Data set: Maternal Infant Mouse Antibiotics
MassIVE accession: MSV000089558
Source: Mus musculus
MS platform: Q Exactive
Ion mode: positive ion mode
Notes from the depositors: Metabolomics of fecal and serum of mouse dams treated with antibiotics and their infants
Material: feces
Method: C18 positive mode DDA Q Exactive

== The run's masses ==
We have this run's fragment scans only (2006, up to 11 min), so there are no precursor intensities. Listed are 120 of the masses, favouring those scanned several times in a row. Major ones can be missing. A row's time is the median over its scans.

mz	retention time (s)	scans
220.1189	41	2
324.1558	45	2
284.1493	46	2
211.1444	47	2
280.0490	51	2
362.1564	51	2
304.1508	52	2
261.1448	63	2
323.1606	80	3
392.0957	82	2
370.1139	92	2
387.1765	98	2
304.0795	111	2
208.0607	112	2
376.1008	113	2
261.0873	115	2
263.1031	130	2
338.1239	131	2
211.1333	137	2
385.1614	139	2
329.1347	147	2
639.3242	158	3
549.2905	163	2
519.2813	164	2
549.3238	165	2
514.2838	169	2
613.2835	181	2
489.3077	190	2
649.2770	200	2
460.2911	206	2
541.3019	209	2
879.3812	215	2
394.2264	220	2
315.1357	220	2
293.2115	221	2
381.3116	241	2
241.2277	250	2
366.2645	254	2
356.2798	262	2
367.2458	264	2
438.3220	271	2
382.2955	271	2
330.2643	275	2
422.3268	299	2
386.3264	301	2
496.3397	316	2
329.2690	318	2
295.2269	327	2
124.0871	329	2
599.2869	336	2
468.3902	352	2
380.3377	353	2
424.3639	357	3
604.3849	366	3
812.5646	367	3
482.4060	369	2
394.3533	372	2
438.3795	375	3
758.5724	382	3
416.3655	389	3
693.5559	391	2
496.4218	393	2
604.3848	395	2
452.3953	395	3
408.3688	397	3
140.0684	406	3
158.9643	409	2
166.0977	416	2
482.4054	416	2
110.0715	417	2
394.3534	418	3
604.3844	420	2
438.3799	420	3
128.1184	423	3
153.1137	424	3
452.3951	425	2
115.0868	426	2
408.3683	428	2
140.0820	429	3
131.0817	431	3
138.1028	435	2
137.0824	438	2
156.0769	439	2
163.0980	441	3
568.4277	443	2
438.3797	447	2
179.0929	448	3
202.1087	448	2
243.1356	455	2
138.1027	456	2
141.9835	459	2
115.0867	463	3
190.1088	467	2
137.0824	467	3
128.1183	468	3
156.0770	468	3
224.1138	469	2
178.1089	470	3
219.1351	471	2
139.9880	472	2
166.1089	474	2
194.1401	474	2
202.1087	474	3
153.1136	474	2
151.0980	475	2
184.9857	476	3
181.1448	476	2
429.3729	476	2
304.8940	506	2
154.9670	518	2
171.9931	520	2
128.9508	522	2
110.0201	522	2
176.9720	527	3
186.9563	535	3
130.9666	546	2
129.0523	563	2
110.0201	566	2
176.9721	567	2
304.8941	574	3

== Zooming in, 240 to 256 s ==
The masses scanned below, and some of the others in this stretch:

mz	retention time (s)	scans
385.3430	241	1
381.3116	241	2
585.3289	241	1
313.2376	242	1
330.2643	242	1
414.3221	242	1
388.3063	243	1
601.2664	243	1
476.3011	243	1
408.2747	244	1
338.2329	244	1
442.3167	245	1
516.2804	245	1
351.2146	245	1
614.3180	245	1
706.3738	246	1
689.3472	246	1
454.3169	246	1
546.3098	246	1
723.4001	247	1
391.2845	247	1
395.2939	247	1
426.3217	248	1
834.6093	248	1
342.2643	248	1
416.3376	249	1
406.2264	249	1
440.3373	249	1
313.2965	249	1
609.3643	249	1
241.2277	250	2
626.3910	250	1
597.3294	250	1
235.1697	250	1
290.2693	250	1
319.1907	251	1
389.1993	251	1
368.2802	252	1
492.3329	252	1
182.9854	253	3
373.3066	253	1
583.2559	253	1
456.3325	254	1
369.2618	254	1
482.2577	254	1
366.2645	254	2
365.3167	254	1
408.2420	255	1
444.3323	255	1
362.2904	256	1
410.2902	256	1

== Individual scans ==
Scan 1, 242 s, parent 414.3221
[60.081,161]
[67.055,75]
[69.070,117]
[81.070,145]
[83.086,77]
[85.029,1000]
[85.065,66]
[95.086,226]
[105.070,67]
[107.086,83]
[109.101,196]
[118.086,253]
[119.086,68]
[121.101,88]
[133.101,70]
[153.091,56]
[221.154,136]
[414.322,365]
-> [M+H]+ of CAR 16:1;O, C23H43NO5 (rule-based lipid annotation).
Fragment ions:
414.322 C23H44NO5+ (precursor)
221.154 C14H21O2+
153.091 C9H13O2+
133.101 C10H13+
121.101 C9H13+
119.086 C9H11+
118.086 C5H12NO2+
109.101 C8H13+
107.086 C8H11+
105.070 C8H9+
95.086 C7H11+
85.065 C5H9O+
85.029 C4H5O2+
83.086 C6H11+
81.070 C6H9+
69.070 C5H9+
67.055 C5H7+
60.081 C3H10N+

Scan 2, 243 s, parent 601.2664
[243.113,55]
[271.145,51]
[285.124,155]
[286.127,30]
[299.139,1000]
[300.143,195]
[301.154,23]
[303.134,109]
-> The ion is C33H37N4O7+. (p = 0.95). Likely class: Tetrapyrroles and derivatives.
Fragment ions:
303.134 C16H19N2O4+
299.139 C17H19N2O3+
285.124 C16H17N2O3+
271.145 C16H19N2O2+
243.113 C14H15N2O2+

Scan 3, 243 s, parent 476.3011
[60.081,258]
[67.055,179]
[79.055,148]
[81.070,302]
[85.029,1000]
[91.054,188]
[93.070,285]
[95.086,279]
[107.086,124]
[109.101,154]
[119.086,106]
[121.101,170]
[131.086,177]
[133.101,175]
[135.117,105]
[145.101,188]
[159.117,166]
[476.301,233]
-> The ion is C27H42NO6+. (p = 1.00). Likely class: Fatty Acyls.
Fragment ions:
476.301 C27H42NO6+ (precursor)
159.117 C12H15+
145.101 C11H13+
135.117 C10H15+
133.101 C10H13+
131.086 C10H11+
121.101 C9H13+
119.086 C9H11+
109.101 C8H13+
107.086 C8H11+
95.086 C7H11+
93.070 C7H9+
91.054 C7H7+
85.029 C4H5O2+
81.070 C6H9+
79.055 C6H7+
67.055 C5H7+
60.081 C3H10N+

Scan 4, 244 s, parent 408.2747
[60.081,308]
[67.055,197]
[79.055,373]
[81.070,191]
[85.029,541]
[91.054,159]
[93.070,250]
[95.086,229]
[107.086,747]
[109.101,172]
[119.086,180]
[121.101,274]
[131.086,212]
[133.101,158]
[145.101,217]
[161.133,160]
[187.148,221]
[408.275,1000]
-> [M+H]+ of CAR 16:4;O, C23H37NO5 (rule-based lipid annotation). Only the carbons, unsaturation and extra oxygens of the chain are known.
Fragment ions:
408.275 C23H38NO5+ (precursor)
187.148 C14H19+
161.133 C12H17+
145.101 C11H13+
133.101 C10H13+
131.086 C10H11+
121.101 C9H13+
119.086 C9H11+
109.101 C8H13+
107.086 C8H11+
95.086 C7H11+
93.070 C7H9+
91.054 C7H7+
85.029 C4H5O2+
81.070 C6H9+
79.055 C6H7+
67.055 C5H7+
60.081 C3H10N+

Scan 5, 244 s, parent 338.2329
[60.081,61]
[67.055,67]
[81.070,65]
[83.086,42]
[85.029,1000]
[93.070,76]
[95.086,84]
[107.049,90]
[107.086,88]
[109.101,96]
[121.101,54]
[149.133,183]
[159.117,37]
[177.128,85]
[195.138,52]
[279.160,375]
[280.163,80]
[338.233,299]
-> Fragments are those of a acylcarnitine. Mass fits CAR 12:3, C19H31NO4, as [M+H]+.
Fragment ions:
338.233 C19H32NO4+ (precursor)
279.160 C16H23O4+ (C3H9N lost)
195.138 C12H19O2+
177.128 C12H17O+
149.133 C11H17+
121.101 C9H13+
109.101 C8H13+
107.086 C8H11+
107.049 C7H7O+
95.086 C7H11+
93.070 C7H9+
85.029 C4H5O2+
83.086 C6H11+
81.070 C6H9+
67.055 C5H7+
60.081 C3H10N+

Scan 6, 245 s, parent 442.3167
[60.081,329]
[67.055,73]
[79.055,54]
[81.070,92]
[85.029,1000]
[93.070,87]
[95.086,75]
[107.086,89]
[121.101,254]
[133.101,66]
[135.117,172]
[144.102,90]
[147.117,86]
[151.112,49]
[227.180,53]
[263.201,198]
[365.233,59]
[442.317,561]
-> Level 3: CAR 17:2;O2 | C24H43NO6 | [M+H]+. Only the carbons, unsaturation and extra oxygens of the chain are known.
Fragment ions:
442.317 C24H44NO6+ (precursor)
365.233 C21H33O5+
263.201 C17H27O2+
227.180 C17H23+
151.112 C10H15O+
147.117 C11H15+
144.102 C7H14NO2+
135.117 C10H15+
133.101 C10H13+
121.101 C9H13+
107.086 C8H11+
95.086 C7H11+
93.070 C7H9+
85.029 C4H5O2+
81.070 C6H9+
79.055 C6H7+
67.055 C5H7+
60.081 C3H10N+

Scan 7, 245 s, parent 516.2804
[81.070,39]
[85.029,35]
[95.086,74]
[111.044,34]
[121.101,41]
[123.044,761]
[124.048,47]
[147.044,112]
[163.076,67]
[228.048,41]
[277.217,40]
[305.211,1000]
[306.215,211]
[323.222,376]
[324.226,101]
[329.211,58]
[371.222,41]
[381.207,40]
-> C25H42NO10+; most likely C25H38O10 as [M+NH4]+. No structure assigned. (p = 0.95).
Fragment ions:
371.222 C23H31O4+
323.222 C19H31O4+
305.211 C19H29O3+
163.076 C10H11O2+
147.044 C9H7O2+
123.044 C7H7O2+
121.101 C9H13+
95.086 C7H11+

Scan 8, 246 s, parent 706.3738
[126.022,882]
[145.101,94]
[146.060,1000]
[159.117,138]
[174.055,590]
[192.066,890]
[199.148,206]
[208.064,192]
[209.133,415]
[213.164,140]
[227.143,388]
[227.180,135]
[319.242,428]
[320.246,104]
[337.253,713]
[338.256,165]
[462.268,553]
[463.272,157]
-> Ion formula probably C36H56N3O9S+. (p = 0.56).
Fragment ions:
462.268 C26H40NO4S+
227.180 C17H23+
227.143 C16H19O+
213.164 C16H21+
208.064 C7H14NO4S+
199.148 C15H19+
192.066 C10H10NO3+
174.055 C10H8NO2+
159.117 C12H15+
146.060 C9H8NO+
145.101 C11H13+
126.022 C2H8NO3S+

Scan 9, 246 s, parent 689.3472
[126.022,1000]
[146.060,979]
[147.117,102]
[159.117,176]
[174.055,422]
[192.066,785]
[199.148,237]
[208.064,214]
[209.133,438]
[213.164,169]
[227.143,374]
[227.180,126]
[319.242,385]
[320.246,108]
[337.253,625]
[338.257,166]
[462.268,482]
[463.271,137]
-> Low-mass fragments fit 159.117 C12H15+, 147.117 C11H15+.

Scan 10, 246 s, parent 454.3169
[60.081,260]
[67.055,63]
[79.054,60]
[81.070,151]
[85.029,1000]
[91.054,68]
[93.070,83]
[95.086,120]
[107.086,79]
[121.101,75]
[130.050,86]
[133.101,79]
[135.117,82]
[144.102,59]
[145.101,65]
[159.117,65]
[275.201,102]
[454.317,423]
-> CAR 18:3;O2, C25H43NO6, [M+H]+; acylcarnitine by its class-specific fragments. The places of the oxygens and of any double bond are not determined.
Fragment ions:
454.317 C25H44NO6+ (precursor)
275.201 C18H27O2+
159.117 C12H15+
145.101 C11H13+
144.102 C7H14NO2+
135.117 C10H15+
133.101 C10H13+
130.050 C5H8NO3+
121.101 C9H13+
107.086 C8H11+
95.086 C7H11+
93.070 C7H9+
91.054 C7H7+
85.029 C4H5O2+
81.070 C6H9+
79.054 C6H7+
67.055 C5H7+
60.081 C3H10N+

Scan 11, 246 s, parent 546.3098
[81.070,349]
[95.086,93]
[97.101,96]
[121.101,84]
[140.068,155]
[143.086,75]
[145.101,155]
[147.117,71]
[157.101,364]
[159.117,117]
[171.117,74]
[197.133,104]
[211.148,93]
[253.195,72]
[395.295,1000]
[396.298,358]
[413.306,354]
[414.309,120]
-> C27H48NO8S+; most likely C27H44O8S as [M+NH4]+. No structure assigned.

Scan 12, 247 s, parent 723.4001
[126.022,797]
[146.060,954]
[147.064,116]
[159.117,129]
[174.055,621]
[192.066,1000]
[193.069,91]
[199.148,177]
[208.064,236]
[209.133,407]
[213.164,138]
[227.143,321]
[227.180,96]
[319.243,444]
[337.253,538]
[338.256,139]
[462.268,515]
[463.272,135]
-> Low-mass fragments fit 159.117 C12H15+.

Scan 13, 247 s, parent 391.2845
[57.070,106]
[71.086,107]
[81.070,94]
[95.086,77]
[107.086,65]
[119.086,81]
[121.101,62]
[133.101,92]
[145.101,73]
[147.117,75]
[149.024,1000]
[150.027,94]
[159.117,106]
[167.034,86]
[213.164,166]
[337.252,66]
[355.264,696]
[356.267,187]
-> The ion is C24H39O4+. (p = 1.00). Likely class: Steroids and steroid derivatives.
Fragment ions:
355.264 C24H35O2+ (2 H2O lost)
337.252 C24H33O+ (3 H2O lost)
213.164 C16H21+
167.034 C8H7O4+
159.117 C12H15+
149.024 C8H5O3+
147.117 C11H15+
145.101 C11H13+
133.101 C10H13+
121.101 C9H13+
119.086 C9H11+
107.086 C8H11+
95.086 C7H11+
81.070 C6H9+
71.086 C5H11+
57.070 C4H9+

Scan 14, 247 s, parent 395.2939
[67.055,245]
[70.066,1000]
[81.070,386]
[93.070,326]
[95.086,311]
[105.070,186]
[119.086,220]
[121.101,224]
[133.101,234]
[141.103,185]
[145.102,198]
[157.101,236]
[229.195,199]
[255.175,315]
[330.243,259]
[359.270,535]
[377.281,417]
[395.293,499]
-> Low-mass fragments fit 157.101 C12H13+, 145.102 C11H13+, 141.103 C7H13N2O+, 133.101 C10H13+, 121.101 C9H13+, 119.086 C9H11+, 105.070 C8H9+, 95.086 C7H11+, 93.070 C7H9+, 81.070 C6H9+, 70.066 C4H8N+, 67.055 C5H7+. Possible markers: 70.066 (proline immonium).

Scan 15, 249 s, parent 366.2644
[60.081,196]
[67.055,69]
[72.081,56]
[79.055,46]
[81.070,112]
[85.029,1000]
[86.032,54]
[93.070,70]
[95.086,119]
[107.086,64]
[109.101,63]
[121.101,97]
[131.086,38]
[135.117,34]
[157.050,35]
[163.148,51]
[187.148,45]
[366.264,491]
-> Fragments are those of a acylcarnitine. Mass fits CAR 14:3, C21H35NO4, as [M+H]+.
Fragment ions:
366.264 C21H36NO4+ (precursor)
187.148 C14H19+
163.148 C12H19+
121.101 C9H13+
109.101 C8H13+
107.086 C8H11+
95.086 C7H11+
93.070 C7H9+
85.029 C4H5O2+
81.070 C6H9+
79.055 C6H7+
72.081 C4H10N+
67.055 C5H7+
60.081 C3H10N+

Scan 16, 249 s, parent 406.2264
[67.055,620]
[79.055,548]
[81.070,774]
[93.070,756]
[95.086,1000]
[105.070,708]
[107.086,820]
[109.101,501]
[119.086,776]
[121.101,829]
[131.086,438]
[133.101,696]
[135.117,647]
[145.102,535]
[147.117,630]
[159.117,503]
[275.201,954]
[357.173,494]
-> Tentative formulas, best first: C19H36NO6S+ 0.54. Under C19H36NO6S+: peaks explained: 357.173 C18H29O5S+, 275.201 C18H27O2+, 159.117 C12H15+, 147.117 C11H15+, 145.102 C11H13+, 135.117 C10H15+, 133.101 C10H13+, 131.086 C10H11+, 121.101 C9H13+, 119.086 C9H11+, 109.101 C8H13+, 107.086 C8H11+, 105.070 C8H9+, 95.086 C7H11+, 93.070 C7H9+, 81.070 C6H9+, 79.055 C6H7+, 67.055 C5H7+.

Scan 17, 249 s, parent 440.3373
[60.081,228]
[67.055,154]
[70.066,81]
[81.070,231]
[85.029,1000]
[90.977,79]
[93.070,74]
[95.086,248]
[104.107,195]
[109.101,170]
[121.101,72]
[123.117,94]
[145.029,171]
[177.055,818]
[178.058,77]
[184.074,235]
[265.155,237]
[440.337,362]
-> acylcarnitine; CAR 18:2;O; C25H45NO5; [M+H]+. The places of the oxygens and of any double bond are not determined.
Fragment ions:
440.337 C25H46NO5+ (precursor)
177.055 C10H9O3+
145.029 C9H5O2+
123.117 C9H15+
121.101 C9H13+
109.101 C8H13+
104.107 C5H14NO+
95.086 C7H11+
93.070 C7H9+
85.029 C4H5O2+
81.070 C6H9+
70.066 C4H8N+
67.055 C5H7+
60.081 C3H10N+

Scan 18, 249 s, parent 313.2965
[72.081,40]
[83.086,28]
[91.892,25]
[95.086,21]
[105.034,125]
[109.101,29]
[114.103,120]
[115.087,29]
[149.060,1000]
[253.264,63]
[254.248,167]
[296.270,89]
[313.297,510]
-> Ion formula probably C17H37N4O+. Much of the strong signal is not assigned to this ion.

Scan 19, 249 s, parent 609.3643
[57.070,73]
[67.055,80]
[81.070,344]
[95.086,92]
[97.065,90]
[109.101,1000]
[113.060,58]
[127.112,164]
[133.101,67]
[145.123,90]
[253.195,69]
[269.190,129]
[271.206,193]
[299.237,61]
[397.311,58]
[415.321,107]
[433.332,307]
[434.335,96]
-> The ion is C33H53O10+. (p = 0.95). Likely class: Steroids and steroid derivatives.
Fragment ions:
433.332 C27H45O4+
415.321 C27H43O3+
397.311 C27H41O2+
299.237 C21H31O+
271.206 C19H27O+
269.190 C19H25O+
253.195 C19H25+
145.123 C8H17O2+
133.101 C10H13+
127.112 C8H15O+
113.060 C6H9O2+
109.101 C8H13+
97.065 C6H9O+
95.086 C7H11+
81.070 C6H9+
67.055 C5H7+
57.070 C4H9+

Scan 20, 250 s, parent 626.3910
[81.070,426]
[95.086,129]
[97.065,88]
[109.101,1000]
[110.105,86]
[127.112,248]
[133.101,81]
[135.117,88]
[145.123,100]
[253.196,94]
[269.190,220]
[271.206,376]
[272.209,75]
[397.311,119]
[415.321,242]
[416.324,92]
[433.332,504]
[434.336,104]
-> C33H56NO10+; most likely C33H52O10 as [M+NH4]+. No structure assigned. (p = 0.99). Likely class: Steroids and steroid derivatives.
Fragment ions:
433.332 C27H45O4+
415.321 C27H43O3+
397.311 C27H41O2+
271.206 C19H27O+
269.190 C19H25O+
253.196 C19H25+
145.123 C8H17O2+
135.117 C10H15+
133.101 C10H13+
127.112 C8H15O+
109.101 C8H13+
97.065 C6H9O+
95.086 C7H11+
81.070 C6H9+

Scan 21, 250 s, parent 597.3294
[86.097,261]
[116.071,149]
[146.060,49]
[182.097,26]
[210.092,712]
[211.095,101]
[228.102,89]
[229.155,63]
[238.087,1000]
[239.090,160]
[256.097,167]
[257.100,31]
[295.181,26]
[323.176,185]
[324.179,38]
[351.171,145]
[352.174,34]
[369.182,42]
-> Ion formula probably C32H45N4O7+. Another ion of the same compound would help confirm this. (p = 0.78).
Fragment ions:
369.182 C21H25N2O4+
351.171 C21H23N2O3+
323.176 C20H23N2O2+
256.097 C15H14NO3+
238.087 C15H12NO2+
229.155 C11H21N2O3+
228.102 C14H14NO2+
210.092 C14H12NO+
146.060 C9H8NO+
116.071 C5H10NO2+
86.097 C5H12N+

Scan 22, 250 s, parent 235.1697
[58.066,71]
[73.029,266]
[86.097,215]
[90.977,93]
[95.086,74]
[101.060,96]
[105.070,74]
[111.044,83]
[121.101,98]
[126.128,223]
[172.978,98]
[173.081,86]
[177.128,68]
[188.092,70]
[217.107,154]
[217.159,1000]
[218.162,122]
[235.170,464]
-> Neutral losses: H2O to 217.159. Low-mass fragments fit 126.128 C8H16N+, 121.101 C9H13+, 111.044 C6H7O2+, 105.070 C8H9+, 101.060 C5H9O2+, 95.086 C7H11+, 86.097 C5H12N+, 73.029 C3H5O2+, 58.066 C3H8N+. Possible markers: 86.097 (leucine or isoleucine immonium).

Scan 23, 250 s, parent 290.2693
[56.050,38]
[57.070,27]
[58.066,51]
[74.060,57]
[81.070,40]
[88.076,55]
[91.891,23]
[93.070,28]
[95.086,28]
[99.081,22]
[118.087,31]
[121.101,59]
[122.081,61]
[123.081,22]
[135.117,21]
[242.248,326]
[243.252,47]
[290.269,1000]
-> Ion formula probably C16H36NO3+. (p = 0.66).
Fragment ions:
290.269 C16H36NO3+ (precursor)
242.248 C15H32NO+ (CH4O2 lost)
135.117 C10H15+
123.081 C8H11O+
122.081 C4H12NO3+
121.101 C9H13+
118.087 C5H12NO2+
99.081 C6H11O+
95.086 C7H11+
93.070 C7H9+
88.076 C4H10NO+
81.070 C6H9+
74.060 C3H8NO+
58.066 C3H8N+
57.070 C4H9+
56.050 C3H6N+
Structure candidates for C16H32O3 [M+NH4]+, most likely first:
0.10 16-hydroxypalmitic acid, O=C(O)CCCCCCCCCCCCCCCO
0.90 not listed

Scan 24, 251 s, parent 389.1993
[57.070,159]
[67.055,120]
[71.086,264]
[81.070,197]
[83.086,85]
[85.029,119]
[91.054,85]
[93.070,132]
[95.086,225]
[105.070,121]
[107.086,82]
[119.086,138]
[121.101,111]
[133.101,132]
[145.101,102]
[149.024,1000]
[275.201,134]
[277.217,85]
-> Low-mass fragments fit 145.101 C11H13+, 133.101 C10H13+, 121.101 C9H13+, 119.086 C9H11+, 107.086 C8H11+, 105.070 C8H9+, 95.086 C7H11+, 93.070 C7H9+, 91.054 C7H7+, 85.029 C4H5O2+, 83.086 C6H11+, 81.070 C6H9+, 71.086 C5H11+, 67.055 C5H7+. Tentative formulas, best first: C19H33O6S+ 0.19.

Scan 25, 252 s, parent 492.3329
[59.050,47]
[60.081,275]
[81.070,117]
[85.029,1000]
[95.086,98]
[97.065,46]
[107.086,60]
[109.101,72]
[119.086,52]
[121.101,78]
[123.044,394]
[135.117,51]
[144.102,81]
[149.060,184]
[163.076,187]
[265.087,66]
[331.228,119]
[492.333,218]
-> C28H46NO6+; most likely C28H45NO6 as [M+H]+. No structure assigned. (p = 0.87). Likely class: Fatty Acyls.
Fragment ions:
492.333 C28H46NO6+ (precursor)
331.228 C21H31O3+
265.087 C17H13O3+
163.076 C10H11O2+
149.060 C9H9O2+
144.102 C7H14NO2+
135.117 C10H15+
123.044 C7H7O2+
121.101 C9H13+
119.086 C9H11+
109.101 C8H13+
107.086 C8H11+
97.065 C6H9O+
95.086 C7H11+
85.029 C4H5O2+
81.070 C6H9+
60.081 C3H10N+
59.050 C3H7O+
Structure candidates for C28H45NO6 [M+H]+, most likely first:
0.18 C[N+](C)(C)CC(CC(=O)[O-])OC(=O)CCCCCC=CCCCCCCCc1cc(O)cc(O)c1 (in silico)
0.82 not listed

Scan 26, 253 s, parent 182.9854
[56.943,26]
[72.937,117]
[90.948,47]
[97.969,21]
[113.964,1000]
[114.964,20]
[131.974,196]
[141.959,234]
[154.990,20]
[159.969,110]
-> Reads as inorganic or metal-containing ion. (p = 0.80)

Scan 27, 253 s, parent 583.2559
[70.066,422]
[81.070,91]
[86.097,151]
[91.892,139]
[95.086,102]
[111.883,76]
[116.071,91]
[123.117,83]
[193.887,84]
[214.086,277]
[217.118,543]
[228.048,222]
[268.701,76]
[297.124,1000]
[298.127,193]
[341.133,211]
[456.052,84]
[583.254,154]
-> Ion formula probably C33H35N4O6+. (p = 0.57).
Fragment ions:
583.254 C33H35N4O6+ (precursor)
341.133 C27H17+
297.124 C17H17N2O3+
217.118 C9H17N2O4+
214.086 C13H12NO2+
123.117 C9H15+
116.071 C5H10NO2+
95.086 C7H11+
86.097 C5H12N+
81.070 C6H9+
70.066 C4H8N+

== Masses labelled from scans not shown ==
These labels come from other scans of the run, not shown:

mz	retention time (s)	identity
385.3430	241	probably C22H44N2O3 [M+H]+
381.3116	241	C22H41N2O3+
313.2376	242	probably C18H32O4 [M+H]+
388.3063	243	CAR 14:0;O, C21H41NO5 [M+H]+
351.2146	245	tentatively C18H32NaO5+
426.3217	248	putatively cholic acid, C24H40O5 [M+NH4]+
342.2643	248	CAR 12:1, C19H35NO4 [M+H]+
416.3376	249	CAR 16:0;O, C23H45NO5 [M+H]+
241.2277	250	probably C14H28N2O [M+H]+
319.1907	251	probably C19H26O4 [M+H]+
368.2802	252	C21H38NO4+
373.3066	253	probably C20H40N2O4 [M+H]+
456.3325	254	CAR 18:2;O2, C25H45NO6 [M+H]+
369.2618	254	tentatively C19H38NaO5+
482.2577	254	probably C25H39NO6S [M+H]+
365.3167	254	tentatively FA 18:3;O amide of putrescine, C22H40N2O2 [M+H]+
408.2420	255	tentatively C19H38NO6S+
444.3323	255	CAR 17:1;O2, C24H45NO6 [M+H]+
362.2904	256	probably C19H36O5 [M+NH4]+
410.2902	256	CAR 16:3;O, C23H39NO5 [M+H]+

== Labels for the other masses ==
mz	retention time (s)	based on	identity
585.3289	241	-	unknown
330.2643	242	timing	probably [M+NH4]+ of the molecule that gives 313.2376 (C18H32O4)
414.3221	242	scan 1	CAR 16:1;O, C23H43NO5 [M+H]+
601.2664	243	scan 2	C33H37N4O7+
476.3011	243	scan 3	C27H42NO6+
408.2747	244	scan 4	CAR 16:4;O, C23H37NO5 [M+H]+
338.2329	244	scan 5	CAR 12:3, C19H31NO4 [M+H]+
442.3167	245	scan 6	CAR 17:2;O2, C24H43NO6 [M+H]+
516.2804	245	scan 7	probably C25H38O10 [M+NH4]+
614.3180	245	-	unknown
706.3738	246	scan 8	tentatively C36H56N3O9S+
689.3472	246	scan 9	unknown
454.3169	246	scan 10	CAR 18:3;O2, C25H43NO6 [M+H]+
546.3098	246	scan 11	probably C27H44O8S [M+NH4]+
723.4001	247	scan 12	unknown
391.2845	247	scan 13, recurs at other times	C24H39O4+ (perhaps background, or a peak's tail)
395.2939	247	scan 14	unknown
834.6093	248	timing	probably [2M+NH4]+ of the molecule that gives 426.3217 (putatively cholic acid)
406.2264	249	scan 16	unknown
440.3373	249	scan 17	CAR 18:2;O, C25H45NO5 [M+H]+
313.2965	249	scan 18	tentatively C17H37N4O+ (the spectrum may be mixed)
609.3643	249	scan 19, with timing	probably [M+H]+ of the molecule that gives 626.3910 (C33H52O10)
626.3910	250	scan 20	probably C33H52O10 [M+NH4]+
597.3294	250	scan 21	tentatively C32H45N4O7+
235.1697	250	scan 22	unknown
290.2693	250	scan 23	tentatively C16H36NO3+
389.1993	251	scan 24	unknown
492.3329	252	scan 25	probably C28H45NO6 [M+H]+
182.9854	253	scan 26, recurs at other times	probably an inorganic or metal-containing ion (perhaps background, or a peak's tail)
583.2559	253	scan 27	tentatively C33H35N4O6+
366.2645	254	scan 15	CAR 14:3, C21H35NO4 [M+H]+

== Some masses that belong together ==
- At 242 s, 2 masses probably come from one molecule, C18H32O4: 313.2376 [M+H]+ and 330.2643 [M+NH4]+.
- At 248 s, 2 masses probably come from one molecule, putatively cholic acid (C24H40O5): 426.3217 [M+NH4]+ and 834.6093 [2M+NH4]+.
- At 250 s, 2 masses probably come from one molecule, C33H52O10: 626.3910 [M+NH4]+ and 609.3643 [M+H]+.